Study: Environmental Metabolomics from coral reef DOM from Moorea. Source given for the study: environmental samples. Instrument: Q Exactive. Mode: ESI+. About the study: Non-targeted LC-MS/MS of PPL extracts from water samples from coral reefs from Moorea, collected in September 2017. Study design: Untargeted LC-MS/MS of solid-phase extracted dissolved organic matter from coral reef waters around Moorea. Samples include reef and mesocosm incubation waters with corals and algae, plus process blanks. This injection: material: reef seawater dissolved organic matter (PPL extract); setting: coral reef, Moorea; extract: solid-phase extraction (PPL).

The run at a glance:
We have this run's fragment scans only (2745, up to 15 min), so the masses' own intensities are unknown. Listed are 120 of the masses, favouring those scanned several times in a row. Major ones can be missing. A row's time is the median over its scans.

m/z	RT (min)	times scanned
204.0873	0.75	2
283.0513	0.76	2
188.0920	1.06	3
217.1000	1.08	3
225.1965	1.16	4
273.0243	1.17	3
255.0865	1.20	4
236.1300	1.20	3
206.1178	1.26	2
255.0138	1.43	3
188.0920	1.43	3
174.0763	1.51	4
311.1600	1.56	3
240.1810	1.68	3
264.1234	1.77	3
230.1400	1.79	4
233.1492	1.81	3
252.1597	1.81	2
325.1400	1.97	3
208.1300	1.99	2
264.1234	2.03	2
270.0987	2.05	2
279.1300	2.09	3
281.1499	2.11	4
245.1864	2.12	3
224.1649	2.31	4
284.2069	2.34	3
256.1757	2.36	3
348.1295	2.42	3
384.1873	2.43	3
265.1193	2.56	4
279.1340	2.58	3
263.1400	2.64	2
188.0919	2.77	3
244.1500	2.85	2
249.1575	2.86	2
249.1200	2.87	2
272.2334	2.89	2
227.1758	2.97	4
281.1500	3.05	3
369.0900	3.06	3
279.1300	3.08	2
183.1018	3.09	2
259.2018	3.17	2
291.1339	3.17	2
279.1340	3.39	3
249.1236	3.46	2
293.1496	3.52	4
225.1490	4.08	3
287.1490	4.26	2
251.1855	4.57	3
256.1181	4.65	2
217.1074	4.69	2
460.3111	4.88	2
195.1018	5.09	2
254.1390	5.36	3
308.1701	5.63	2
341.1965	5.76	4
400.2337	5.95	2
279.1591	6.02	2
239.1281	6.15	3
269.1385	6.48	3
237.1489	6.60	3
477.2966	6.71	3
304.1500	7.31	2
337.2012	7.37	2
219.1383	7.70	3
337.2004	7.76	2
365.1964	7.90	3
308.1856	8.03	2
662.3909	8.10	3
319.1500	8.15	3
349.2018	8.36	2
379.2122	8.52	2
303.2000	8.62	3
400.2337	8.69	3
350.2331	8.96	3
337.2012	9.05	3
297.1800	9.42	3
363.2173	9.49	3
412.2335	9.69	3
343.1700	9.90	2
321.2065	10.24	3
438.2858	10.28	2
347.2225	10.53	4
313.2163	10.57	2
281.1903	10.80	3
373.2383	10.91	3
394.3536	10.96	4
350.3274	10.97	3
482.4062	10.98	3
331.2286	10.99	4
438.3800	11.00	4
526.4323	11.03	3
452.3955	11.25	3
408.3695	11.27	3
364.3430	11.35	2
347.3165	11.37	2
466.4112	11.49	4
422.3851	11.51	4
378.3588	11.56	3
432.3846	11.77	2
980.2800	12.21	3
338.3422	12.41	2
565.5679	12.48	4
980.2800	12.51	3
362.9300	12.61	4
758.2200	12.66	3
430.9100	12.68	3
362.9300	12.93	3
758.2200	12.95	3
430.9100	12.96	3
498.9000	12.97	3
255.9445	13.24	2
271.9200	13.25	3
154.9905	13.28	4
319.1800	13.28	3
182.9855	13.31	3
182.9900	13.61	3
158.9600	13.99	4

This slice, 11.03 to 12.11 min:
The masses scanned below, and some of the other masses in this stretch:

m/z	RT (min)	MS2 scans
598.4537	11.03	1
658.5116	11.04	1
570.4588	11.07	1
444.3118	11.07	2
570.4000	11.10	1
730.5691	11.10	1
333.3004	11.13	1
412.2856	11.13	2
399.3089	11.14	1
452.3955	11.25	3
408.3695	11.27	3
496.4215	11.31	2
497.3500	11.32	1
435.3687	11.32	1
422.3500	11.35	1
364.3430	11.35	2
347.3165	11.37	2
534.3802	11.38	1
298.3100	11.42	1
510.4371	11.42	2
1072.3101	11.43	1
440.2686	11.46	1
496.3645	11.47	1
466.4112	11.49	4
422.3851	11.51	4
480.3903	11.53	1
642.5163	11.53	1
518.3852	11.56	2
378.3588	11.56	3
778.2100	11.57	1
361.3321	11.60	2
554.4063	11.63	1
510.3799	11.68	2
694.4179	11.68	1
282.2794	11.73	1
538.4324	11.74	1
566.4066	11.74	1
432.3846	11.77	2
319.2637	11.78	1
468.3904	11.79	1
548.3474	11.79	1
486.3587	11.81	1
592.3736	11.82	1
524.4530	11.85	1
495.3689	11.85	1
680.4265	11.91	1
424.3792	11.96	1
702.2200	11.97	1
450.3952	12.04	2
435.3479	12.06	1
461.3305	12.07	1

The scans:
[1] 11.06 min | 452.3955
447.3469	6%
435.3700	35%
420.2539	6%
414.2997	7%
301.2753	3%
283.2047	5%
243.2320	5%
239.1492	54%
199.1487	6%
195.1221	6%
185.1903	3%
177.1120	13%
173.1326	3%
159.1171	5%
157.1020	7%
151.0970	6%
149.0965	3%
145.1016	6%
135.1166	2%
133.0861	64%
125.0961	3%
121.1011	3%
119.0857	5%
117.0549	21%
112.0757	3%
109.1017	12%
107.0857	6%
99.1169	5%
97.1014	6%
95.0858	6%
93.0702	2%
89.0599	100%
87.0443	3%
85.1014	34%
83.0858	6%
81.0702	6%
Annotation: Tentatively CCCCCCCCCCCCCCOCCOCCOCCOCCOCCO or a related isomer (C24H50O6, [M+NH4]+). Likely class: Organooxygen compounds.
Peaks: 243.2320 C15H31O2+; 239.1492 C10H23O6+; 199.1487 C15H19+; 195.1221 C8H19O5+; 159.1171 C12H15+; 157.1020 C12H13+; 151.0970 C6H15O4+; 119.0857 C9H11+; 117.0549 C5H9O3+; 109.1017 C8H13+; 107.0857 C8H11+; 99.1169 C7H15+; 97.1014 C7H13+; 95.0858 C7H11+; 85.1014 C6H13+; 83.0858 C6H11+; 81.0702 C6H9+

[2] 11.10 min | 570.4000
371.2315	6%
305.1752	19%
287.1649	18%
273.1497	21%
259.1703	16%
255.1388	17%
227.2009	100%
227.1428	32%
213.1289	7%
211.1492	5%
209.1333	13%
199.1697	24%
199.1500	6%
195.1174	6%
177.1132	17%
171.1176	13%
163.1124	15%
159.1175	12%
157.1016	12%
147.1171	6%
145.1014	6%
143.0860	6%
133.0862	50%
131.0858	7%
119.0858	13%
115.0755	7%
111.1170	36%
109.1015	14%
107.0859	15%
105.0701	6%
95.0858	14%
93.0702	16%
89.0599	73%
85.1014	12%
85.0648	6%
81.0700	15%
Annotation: Ion formula probably C31H56NO8+. This ion alone may not settle the call.
Peaks: 305.1752 C18H25O4+; 287.1649 C18H23O3+; 273.1497 C17H21O3+; 259.1703 C17H23O2+; 255.1388 C17H19O2+; 227.2009 C14H27O2+; 227.1428 C16H19O+; 211.1492 C16H19+; 209.1333 C16H17+; 199.1697 C12H23O2+; 195.1174 C15H15+; 171.1176 C13H15+; 163.1124 C11H15O+; 159.1175 C12H15+; 157.1016 C12H13+; 147.1171 C11H15+; 143.0860 C11H11+; 119.0858 C9H11+; 115.0755 C6H11O2+; 111.1170 C8H15+; 109.1015 C8H13+; 107.0859 C8H11+; 105.0701 C8H9+; 95.0858 C7H11+; 93.0702 C7H9+; 85.1014 C6H13+; 85.0648 C5H9O+; 81.0700 C6H9+

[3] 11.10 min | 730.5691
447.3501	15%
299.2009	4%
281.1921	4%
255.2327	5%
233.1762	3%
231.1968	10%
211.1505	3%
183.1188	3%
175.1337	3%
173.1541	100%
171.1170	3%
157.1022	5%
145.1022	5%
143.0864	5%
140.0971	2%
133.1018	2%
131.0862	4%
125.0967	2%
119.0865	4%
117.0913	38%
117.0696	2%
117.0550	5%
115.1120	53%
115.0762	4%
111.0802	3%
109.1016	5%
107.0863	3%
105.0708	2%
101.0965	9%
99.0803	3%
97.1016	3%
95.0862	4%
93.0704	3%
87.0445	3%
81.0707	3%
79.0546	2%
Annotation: Ion C37H80NO12+, likely [M+NH4]+ of C37H76O12; structure open. Likely class: Organooxygen compounds.
Structure candidates for C37H76O12 [M+NH4]+, most likely first: CCCCOCC(C)OCC(C)OCC(C)OCC(C)OCC(C)OCC(C)OCC(C)OCC(C)OCC(C)OCC(C)OCC(C)O, p=0.38; CCCCOC(C)COC(C)COC(C)COC(C)COC(C)COC(C)COC(C)COC(C)COC(C)COC(C)COC(C)CO, p=0.13; CCCCOCCCOCCCOCCCOCCCOCCCOCCCOCCCOCCCOCCCOCCCOCCCO, p=0.03; something else, p=0.46
Peaks: 299.2009 C20H27O2+; 255.2327 C16H31O2+; 173.1541 C10H21O2+; 157.1022 C12H13+; 143.0864 C11H11+; 117.0913 C6H13O2+; 117.0550 C5H9O3+; 115.1120 C7H15O+; 109.1016 C8H13+; 101.0965 C6H13O+; 95.0862 C7H11+

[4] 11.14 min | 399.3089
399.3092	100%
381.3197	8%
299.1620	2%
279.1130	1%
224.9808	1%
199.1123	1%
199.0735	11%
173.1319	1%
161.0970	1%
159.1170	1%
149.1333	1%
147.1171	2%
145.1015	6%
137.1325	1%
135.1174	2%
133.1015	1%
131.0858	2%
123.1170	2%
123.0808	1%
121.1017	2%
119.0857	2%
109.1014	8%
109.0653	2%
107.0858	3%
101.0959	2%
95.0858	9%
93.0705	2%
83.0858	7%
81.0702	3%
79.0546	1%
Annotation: Ion C21H44NaO5+, likely [M+Na]+ of C21H44O5; structure open. Likely class: Organooxygen compounds. This ion alone may not settle the call.
Peaks: 399.3092 precursor; 173.1319 C13H17+; 159.1170 C12H15+; 149.1333 C11H17+; 147.1171 C11H15+; 137.1325 C10H17+; 135.1174 C10H15+; 133.1015 C10H13+; 123.1170 C9H15+; 123.0808 C8H11O+; 121.1017 C9H13+; 119.0857 C9H11+; 109.1014 C8H13+; 109.0653 C7H9O+; 107.0858 C8H11+; 101.0959 C6H13O+; 95.0858 C7H11+; 93.0705 C7H9+; 83.0858 C6H11+; 81.0702 C6H9+; 79.0546 C6H7+

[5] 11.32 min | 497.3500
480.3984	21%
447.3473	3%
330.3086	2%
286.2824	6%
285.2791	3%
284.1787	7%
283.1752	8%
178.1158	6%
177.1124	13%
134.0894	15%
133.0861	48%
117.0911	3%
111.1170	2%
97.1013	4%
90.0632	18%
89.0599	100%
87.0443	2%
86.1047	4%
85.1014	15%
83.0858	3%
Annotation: By mass alone: 133.0861 C6H13O3+, 89.0599 C4H9O2+, 85.1014 C6H13+. Possible markers: 133.0861 (polyethylene glycol unit), 89.0599 (polyethylene glycol unit).

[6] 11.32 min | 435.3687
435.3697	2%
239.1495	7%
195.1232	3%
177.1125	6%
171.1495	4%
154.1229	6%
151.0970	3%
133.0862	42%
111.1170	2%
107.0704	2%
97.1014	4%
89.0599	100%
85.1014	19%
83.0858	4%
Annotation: This mass peaks at the same time as that of scan 1, and together they fit one molecule, C24H50O6, as [M+NH4]+ there and [M+H]+ here. Tentatively CCCCCCCCCCCCCCOCCOCCOCCOCCOCCO or a related isomer (C24H50O6, [M+H]+). Likely class: Organooxygen compounds.
Peaks: 435.3697 precursor; 239.1495 C10H23O6+ loss of C14H28; 97.1014 C7H13+; 85.1014 C6H13+

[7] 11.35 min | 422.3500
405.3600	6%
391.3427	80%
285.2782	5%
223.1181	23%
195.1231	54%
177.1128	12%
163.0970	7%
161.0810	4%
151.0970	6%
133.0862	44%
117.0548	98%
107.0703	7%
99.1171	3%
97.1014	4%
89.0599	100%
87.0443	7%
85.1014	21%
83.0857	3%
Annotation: Ion C22H48NO6+, likely [M+NH4]+ of C22H44O6; structure open.
Structure candidates for C22H44O6 [M+NH4]+, most likely first: methyl 2-[2-[2-(2-tridecoxyethoxy)ethoxy]ethoxy]acetate, CCCCCCCCCCCCCOCCOCCOCCOCC(=O)OC, p=0.23; 3-[2-[2-(2-tridecoxyethoxy)ethoxy]ethoxy]propanoic acid, CCCCCCCCCCCCCOCCOCCOCCOCCC(=O)O, p=0.07; something else, p=0.70
Peaks: 285.2782 C18H37O2+ loss of C4H11NO4; 223.1181 C9H19O6+ loss of C13H29N; 195.1231 C8H19O5+; 163.0970 C7H15O4+; 151.0970 C6H15O4+; 117.0548 C5H9O3+; 107.0703 C4H11O3+; 87.0443 C4H7O2+; 85.1014 C6H13+

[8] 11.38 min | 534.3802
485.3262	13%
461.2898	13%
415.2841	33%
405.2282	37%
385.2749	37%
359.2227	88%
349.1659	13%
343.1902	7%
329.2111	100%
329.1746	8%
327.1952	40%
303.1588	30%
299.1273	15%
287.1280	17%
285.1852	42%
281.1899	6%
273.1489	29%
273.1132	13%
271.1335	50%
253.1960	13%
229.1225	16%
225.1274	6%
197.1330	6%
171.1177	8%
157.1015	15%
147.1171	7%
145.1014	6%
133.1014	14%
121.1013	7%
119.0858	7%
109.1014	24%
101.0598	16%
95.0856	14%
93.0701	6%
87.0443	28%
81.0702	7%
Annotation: Ion C31H52NO6+, likely [M+NH4]+ of C31H48O6; structure open.
Peaks: 485.3262 C30H45O5+; 461.2898 C27H41O6+ loss of C4H11N; 415.2841 C26H39O4+ loss of C5H13NO2; 405.2282 C23H33O6+ loss of C8H19N; 385.2749 C25H37O3+ loss of C6H15NO3; 359.2227 C22H31O4+ loss of C9H21NO2; 349.1659 C19H25O6+ loss of C12H27N; 329.2111 C21H29O3+; 303.1588 C18H23O4+; 287.1280 C17H19O4+; 285.1852 C19H25O2+; 281.1899 C20H25O+; 273.1489 C17H21O3+; 273.1132 C16H17O4+; 271.1335 C17H19O3+; 253.1960 C19H25+; 229.1225 C15H17O2+; 225.1274 C16H17O+; 197.1330 C15H17+; 171.1177 C13H15+; 157.1015 C12H13+; 147.1171 C11H15+; 133.1014 C10H13+; 121.1013 C9H13+; 119.0858 C9H11+; 109.1014 C8H13+; 101.0598 C5H9O2+; 95.0856 C7H11+; 93.0701 C7H9+; 87.0443 C4H7O2+; 81.0702 C6H9+

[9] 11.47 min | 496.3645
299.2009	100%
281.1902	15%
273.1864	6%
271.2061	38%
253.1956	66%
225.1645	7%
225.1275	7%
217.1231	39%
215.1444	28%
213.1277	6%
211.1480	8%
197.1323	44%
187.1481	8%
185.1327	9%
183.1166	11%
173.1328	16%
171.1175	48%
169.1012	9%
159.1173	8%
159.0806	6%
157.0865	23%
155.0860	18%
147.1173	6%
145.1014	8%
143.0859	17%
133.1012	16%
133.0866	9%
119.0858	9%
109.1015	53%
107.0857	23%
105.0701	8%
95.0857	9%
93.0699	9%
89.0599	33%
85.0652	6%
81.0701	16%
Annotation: Ion formula probably C28H50NO6+. This ion alone may not settle the call.
Peaks: 271.2061 C19H27O+; 253.1956 C19H25+; 225.1645 C17H21+; 225.1275 C16H17O+; 217.1231 C14H17O2+; 213.1277 C15H17O+; 211.1480 C16H19+; 197.1323 C15H17+; 187.1481 C14H19+; 185.1327 C14H17+; 183.1166 C14H15+; 173.1328 C13H17+; 171.1175 C13H15+; 169.1012 C13H13+; 159.1173 C12H15+; 159.0806 C11H11O+; 157.0865 C8H13O3+; 155.0860 C12H11+; 147.1173 C11H15+; 143.0859 C11H11+; 133.1012 C10H13+; 119.0858 C9H11+; 109.1015 C8H13+; 107.0857 C8H11+; 105.0701 C8H9+; 95.0857 C7H11+; 93.0699 C7H9+; 85.0652 C5H9O+; 81.0701 C6H9+

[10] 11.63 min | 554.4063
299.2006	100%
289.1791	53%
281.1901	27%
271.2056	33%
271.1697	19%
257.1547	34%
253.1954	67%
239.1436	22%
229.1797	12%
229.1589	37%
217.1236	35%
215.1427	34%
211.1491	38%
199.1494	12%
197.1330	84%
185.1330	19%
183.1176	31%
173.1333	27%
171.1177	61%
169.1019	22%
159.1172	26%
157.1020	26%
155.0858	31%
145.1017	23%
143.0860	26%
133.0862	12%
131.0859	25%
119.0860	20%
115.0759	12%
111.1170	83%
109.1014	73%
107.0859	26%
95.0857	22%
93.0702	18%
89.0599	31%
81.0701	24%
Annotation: Ion formula probably C31H56NO7+.
Peaks: 299.2006 C20H27O2+; 281.1901 C20H25O+; 271.2056 C19H27O+; 271.1697 C18H23O2+; 257.1547 C17H21O2+; 253.1954 C19H25+; 239.1436 C17H19O+; 229.1797 C13H25O3+; 229.1589 C16H21O+; 215.1427 C15H19O+; 211.1491 C16H19+; 199.1494 C15H19+; 197.1330 C15H17+; 185.1330 C14H17+; 183.1176 C14H15+; 173.1333 C13H17+; 171.1177 C13H15+; 169.1019 C13H13+; 159.1172 C12H15+; 157.1020 C12H13+; 155.0858 C12H11+; 143.0860 C11H11+; 119.0860 C9H11+; 115.0759 C6H11O2+; 111.1170 C8H15+; 109.1014 C8H13+; 107.0859 C8H11+; 95.0857 C7H11+; 93.0702 C7H9+; 81.0701 C6H9+

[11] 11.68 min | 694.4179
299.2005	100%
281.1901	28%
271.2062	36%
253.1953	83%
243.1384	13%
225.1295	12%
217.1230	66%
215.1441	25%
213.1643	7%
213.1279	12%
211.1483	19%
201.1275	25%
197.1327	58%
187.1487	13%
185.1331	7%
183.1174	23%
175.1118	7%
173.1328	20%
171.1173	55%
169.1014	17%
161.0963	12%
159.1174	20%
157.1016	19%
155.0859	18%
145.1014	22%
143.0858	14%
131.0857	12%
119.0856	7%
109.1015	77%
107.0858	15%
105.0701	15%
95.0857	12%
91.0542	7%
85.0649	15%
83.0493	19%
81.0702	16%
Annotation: Candidate ion formulas, none certain: C37H60NO11+, score 0.48. By mass alone: 173.1328 C13H17+, 171.1173 C13H15+, 169.1014 C13H13+, 159.1174 C12H15+, 157.1016 C12H13+, 155.0859 C12H11+, 143.0858 C11H11+, 119.0856 C9H11+, 109.1015 C8H13+, 107.0858 C8H11+, 105.0701 C8H9+, 95.0857 C7H11+, 91.0542 C7H7+, 85.0649 C5H9O+, 83.0493 C5H7O+, 81.0702 C6H9+.

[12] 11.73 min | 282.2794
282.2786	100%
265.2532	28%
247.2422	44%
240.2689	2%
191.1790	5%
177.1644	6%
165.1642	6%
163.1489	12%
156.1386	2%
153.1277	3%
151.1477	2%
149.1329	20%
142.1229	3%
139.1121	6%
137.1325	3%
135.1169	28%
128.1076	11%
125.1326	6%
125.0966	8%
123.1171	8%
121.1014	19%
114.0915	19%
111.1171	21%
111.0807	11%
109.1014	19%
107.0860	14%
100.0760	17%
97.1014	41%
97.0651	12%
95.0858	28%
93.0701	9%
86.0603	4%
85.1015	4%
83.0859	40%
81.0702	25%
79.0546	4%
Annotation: Tentatively the lipid FA 18:1 amide (C18H35NO, [M+H]+).
Peaks: 282.2786 precursor; 265.2532 C18H33O+ loss of NH3; 247.2422 C18H31+ loss of H2O + NH3; 240.2689 C16H34N+ loss of C2H2O; 165.1642 C12H21+ loss of C6H15NO; 156.1386 C9H18NO+ loss of C9H18; 153.1277 C10H17O+ loss of C8H19N; 151.1477 C11H19+ loss of C7H17NO; 149.1329 C11H17+; 142.1229 C8H16NO+ loss of C10H20; 139.1121 C9H15O+ loss of C9H21N; 137.1325 C10H17+ loss of C8H19NO; 135.1169 C10H15+; 128.1076 C7H14NO+ loss of C11H22; 125.1326 C9H17+ loss of C9H19NO; 125.0966 C8H13O+ loss of C10H23N; 123.1171 C9H15+ loss of C9H21NO; 121.1014 C9H13+; 114.0915 C6H12NO+ loss of C12H24; 111.1171 C8H15+ loss of C10H21NO; 111.0807 C7H11O+ loss of C11H25N; 109.1014 C8H13+ loss of C10H23NO; 107.0860 C8H11+; 100.0760 C5H10NO+ loss of C13H26; 97.1014 C7H13+ loss of C11H23NO; 97.0651 C6H9O+ loss of C12H27N; 95.0858 C7H11+ loss of C11H25NO; 93.0701 C7H9+; 86.0603 C4H8NO+ loss of C14H28; 85.1015 C6H13+ loss of C12H23NO; 83.0859 C6H11+ loss of C12H25NO; 81.0702 C6H9+; 79.0546 C6H7+

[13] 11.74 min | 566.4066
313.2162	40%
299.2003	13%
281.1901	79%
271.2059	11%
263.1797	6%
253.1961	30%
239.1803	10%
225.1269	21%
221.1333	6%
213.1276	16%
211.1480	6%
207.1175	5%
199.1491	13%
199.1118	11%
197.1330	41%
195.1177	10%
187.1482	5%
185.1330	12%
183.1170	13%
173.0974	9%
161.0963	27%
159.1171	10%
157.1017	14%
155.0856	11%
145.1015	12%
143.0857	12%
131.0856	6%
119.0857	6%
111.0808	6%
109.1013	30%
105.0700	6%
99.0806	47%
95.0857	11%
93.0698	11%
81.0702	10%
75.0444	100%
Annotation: By mass alone: 159.1171 C12H15+, 157.1017 C12H13+, 155.0856 C12H11+, 143.0857 C11H11+, 119.0857 C9H11+, 111.0808 C7H11O+, 109.1013 C8H13+, 105.0700 C8H9+, 99.0806 C6H11O+, 95.0857 C7H11+, 93.0698 C7H9+, 81.0702 C6H9+, 75.0444 C3H7O2+.

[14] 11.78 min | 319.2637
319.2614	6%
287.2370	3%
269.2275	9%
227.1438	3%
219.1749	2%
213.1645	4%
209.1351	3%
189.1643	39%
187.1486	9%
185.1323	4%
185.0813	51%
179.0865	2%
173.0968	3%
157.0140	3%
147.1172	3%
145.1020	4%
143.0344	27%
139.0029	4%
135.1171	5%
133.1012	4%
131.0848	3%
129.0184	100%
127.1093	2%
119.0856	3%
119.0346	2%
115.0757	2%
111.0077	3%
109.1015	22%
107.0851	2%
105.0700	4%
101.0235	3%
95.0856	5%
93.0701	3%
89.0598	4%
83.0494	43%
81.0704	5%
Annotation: Ion formula C21H35O2+; adduct and structure open.

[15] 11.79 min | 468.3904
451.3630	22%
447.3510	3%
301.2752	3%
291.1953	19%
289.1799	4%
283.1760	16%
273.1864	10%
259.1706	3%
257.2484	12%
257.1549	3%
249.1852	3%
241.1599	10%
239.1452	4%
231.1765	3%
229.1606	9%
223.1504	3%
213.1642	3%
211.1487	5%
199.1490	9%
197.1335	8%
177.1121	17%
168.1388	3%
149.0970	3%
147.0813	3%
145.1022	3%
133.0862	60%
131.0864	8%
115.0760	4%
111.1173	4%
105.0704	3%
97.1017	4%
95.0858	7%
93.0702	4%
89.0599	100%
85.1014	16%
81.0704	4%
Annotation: Ion formula probably C24H54NO7+.
Structure candidates for C24H50O7 [M+NH4]+, most likely first: Hexaethylene glycol monododecyl ether, CCCCCCCCCCCCOCCOCCOCCOCCOCCOCCO, p=0.18; something else, p=0.82
Peaks: 451.3630 C24H51O7+ loss of NH3; 283.1760 C12H27O7+ loss of C12H27N; 257.2484 C16H33O2+; 211.1487 C16H19+; 199.1490 C15H19+; 197.1335 C15H17+; 115.0760 C6H11O2+; 111.1173 C8H15+; 95.0858 C7H11+; 93.0702 C7H9+; 85.1014 C6H13+

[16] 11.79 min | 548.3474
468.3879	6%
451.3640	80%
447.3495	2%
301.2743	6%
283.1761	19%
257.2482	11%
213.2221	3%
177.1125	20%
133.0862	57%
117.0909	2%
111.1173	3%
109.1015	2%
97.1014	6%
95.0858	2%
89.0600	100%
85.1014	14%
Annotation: Tentatively CCCCCCCCCCCCOCCOCCOCCOCCOCCOCCOS(=O)(=O)O or a related isomer (C24H50O10S, [M+NH4]+). Likely class: Organic sulfuric acids and derivatives.
Peaks: 451.3640 C24H51O7+ loss of H3NO3S; 301.2743 C18H37O3+; 283.1761 C12H27O7+; 257.2482 C16H33O2+; 177.1125 C8H17O4+; 133.0862 C6H13O3+; 97.1014 C7H13+; 89.0600 C4H9O2+; 85.1014 C6H13+

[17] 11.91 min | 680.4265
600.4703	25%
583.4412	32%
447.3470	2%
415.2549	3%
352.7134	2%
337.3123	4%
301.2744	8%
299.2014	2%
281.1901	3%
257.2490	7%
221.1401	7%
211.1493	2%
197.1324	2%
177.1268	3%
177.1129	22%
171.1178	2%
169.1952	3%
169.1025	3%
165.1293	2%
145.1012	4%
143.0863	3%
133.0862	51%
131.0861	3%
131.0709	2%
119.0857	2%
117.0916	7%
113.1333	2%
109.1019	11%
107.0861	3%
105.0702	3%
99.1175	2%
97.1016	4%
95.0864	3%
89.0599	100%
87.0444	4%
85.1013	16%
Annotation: Tentatively CCCCCCCCCCCCOCCOCCOCCOCCOCCOCCOCCOCCOCCOS(=O)(=O)O or a related isomer (C30H62O13S, [M+NH4]+). Likely class: Organic sulfuric acids and derivatives.
Peaks: 583.4412 C30H63O10+ loss of H3NO3S; 301.2744 C18H37O3+; 177.1129 C8H17O4+; 133.0862 C6H13O3+; 117.0916 C6H13O2+; 109.1019 C8H13+; 89.0599 C4H9O2+; 87.0444 C4H7O2+; 85.1013 C6H13+

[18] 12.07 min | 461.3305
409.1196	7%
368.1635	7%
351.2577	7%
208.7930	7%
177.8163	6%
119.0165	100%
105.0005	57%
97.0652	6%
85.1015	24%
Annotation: Ion formula probably C25H49O5S+.
Structure candidates for C25H48O5S [M+H]+, most likely first: CCCCCCCCCCCCCCCCCCOC(=O)CCS(=O)CCC(=O)OC (in silico), p=0.11; something else, p=0.89
Peaks: 351.2577 C18H39O4S+ loss of C7H10O; 119.0165 C4H7O2S+; 105.0005 C3H5O2S+; 97.0652 C6H9O+; 85.1015 C6H13+

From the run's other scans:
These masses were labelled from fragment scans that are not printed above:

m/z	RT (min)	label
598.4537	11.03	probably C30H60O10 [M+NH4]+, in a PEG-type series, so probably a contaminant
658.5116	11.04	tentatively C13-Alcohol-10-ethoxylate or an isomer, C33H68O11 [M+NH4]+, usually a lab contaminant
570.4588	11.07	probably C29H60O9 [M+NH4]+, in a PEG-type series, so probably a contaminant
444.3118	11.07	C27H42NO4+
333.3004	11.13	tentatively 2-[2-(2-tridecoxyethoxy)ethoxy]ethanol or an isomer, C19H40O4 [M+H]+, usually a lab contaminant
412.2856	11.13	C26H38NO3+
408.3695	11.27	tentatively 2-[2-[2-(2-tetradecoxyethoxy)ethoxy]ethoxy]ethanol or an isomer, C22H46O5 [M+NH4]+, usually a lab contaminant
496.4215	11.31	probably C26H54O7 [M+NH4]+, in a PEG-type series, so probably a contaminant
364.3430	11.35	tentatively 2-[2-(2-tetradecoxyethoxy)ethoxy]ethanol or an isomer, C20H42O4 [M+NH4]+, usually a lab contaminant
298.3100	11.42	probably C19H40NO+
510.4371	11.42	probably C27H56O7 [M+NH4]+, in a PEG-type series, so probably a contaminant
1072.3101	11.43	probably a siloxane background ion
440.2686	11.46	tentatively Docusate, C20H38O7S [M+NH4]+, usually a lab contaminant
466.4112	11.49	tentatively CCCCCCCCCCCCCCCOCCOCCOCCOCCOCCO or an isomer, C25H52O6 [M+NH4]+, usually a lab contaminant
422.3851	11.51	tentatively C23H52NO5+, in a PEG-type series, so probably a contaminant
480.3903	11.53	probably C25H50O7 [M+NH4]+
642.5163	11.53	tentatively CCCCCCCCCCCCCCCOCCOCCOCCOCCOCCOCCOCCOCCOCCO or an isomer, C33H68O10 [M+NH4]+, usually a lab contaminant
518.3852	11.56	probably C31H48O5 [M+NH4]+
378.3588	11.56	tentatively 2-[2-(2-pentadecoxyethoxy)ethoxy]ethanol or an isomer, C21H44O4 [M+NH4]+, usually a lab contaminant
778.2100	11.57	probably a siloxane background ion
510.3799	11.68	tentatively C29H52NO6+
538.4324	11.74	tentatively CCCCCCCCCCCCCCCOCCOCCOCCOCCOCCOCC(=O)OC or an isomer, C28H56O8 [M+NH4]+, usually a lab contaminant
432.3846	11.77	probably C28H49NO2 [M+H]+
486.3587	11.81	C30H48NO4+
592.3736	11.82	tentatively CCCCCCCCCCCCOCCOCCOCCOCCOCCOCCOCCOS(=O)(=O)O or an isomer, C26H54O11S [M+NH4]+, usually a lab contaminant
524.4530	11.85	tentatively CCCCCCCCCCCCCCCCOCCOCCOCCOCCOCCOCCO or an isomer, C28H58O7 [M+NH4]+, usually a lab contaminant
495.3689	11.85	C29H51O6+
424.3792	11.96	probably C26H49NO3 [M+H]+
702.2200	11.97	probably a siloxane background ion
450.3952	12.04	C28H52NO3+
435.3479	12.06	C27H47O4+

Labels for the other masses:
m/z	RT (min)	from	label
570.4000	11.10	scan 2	tentatively C31H56NO8+
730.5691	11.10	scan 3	probably C37H76O12 [M+NH4]+
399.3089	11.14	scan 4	probably C21H44O5 [M+Na]+
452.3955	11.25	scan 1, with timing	probably [M+NH4]+ of the molecule that gives 435.3687 (tentatively CCCCCCCCCCCCCCOCCOCCOCCOCCOCCO or an isomer), usually a lab contaminant
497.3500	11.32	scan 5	unknown
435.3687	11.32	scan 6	tentatively CCCCCCCCCCCCCCOCCOCCOCCOCCOCCO or an isomer, C24H50O6 [M+H]+, usually a lab contaminant
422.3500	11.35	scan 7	probably C22H44O6 [M+NH4]+, in a PEG-type series, so probably a contaminant
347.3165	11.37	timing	probably [M+H]+ of the molecule that gives 364.3430 (tentatively 2-[2-(2-tetradecoxyethoxy)ethoxy]ethanol or an isomer), usually a lab contaminant
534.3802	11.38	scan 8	probably C31H48O6 [M+NH4]+
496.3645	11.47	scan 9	tentatively C28H50NO6+
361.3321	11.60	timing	probably [M+H]+ of the molecule that gives 378.3588 (tentatively 2-[2-(2-pentadecoxyethoxy)ethoxy]ethanol or an isomer), usually a lab contaminant
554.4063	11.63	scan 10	tentatively C31H56NO7+
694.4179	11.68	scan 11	unknown
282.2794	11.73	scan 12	tentatively FA 18:1 amide, C18H35NO [M+H]+, usually a lab contaminant
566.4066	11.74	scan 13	unknown
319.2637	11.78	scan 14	probably C21H35O2+
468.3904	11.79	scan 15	tentatively C24H54NO7+
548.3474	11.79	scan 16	tentatively CCCCCCCCCCCCOCCOCCOCCOCCOCCOCCOS(=O)(=O)O or an isomer, C24H50O10S [M+NH4]+, usually a lab contaminant
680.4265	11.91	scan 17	tentatively CCCCCCCCCCCCOCCOCCOCCOCCOCCOCCOCCOCCOCCOS(=O)(=O)O or an isomer, C30H62O13S [M+NH4]+, usually a lab contaminant
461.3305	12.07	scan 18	tentatively C25H49O5S+

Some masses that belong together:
- At 11.32 min, 2 masses probably come from one molecule, tentatively CCCCCCCCCCCCCCOCCOCCOCCOCCOCCO or an isomer (C24H50O6), usually a lab contaminant: 435.3687 [M+H]+ and 452.3955 [M+NH4]+.
- At 11.35 min, 2 masses probably come from one molecule, tentatively 2-[2-(2-tetradecoxyethoxy)ethoxy]ethanol or an isomer (C20H42O4), usually a lab contaminant: 364.3430 [M+NH4]+ and 347.3165 [M+H]+.
- At 11.56 min, 2 masses probably come from one molecule, tentatively 2-[2-(2-pentadecoxyethoxy)ethoxy]ethanol or an isomer (C21H44O4), usually a lab contaminant: 378.3588 [M+NH4]+ and 361.3321 [M+H]+.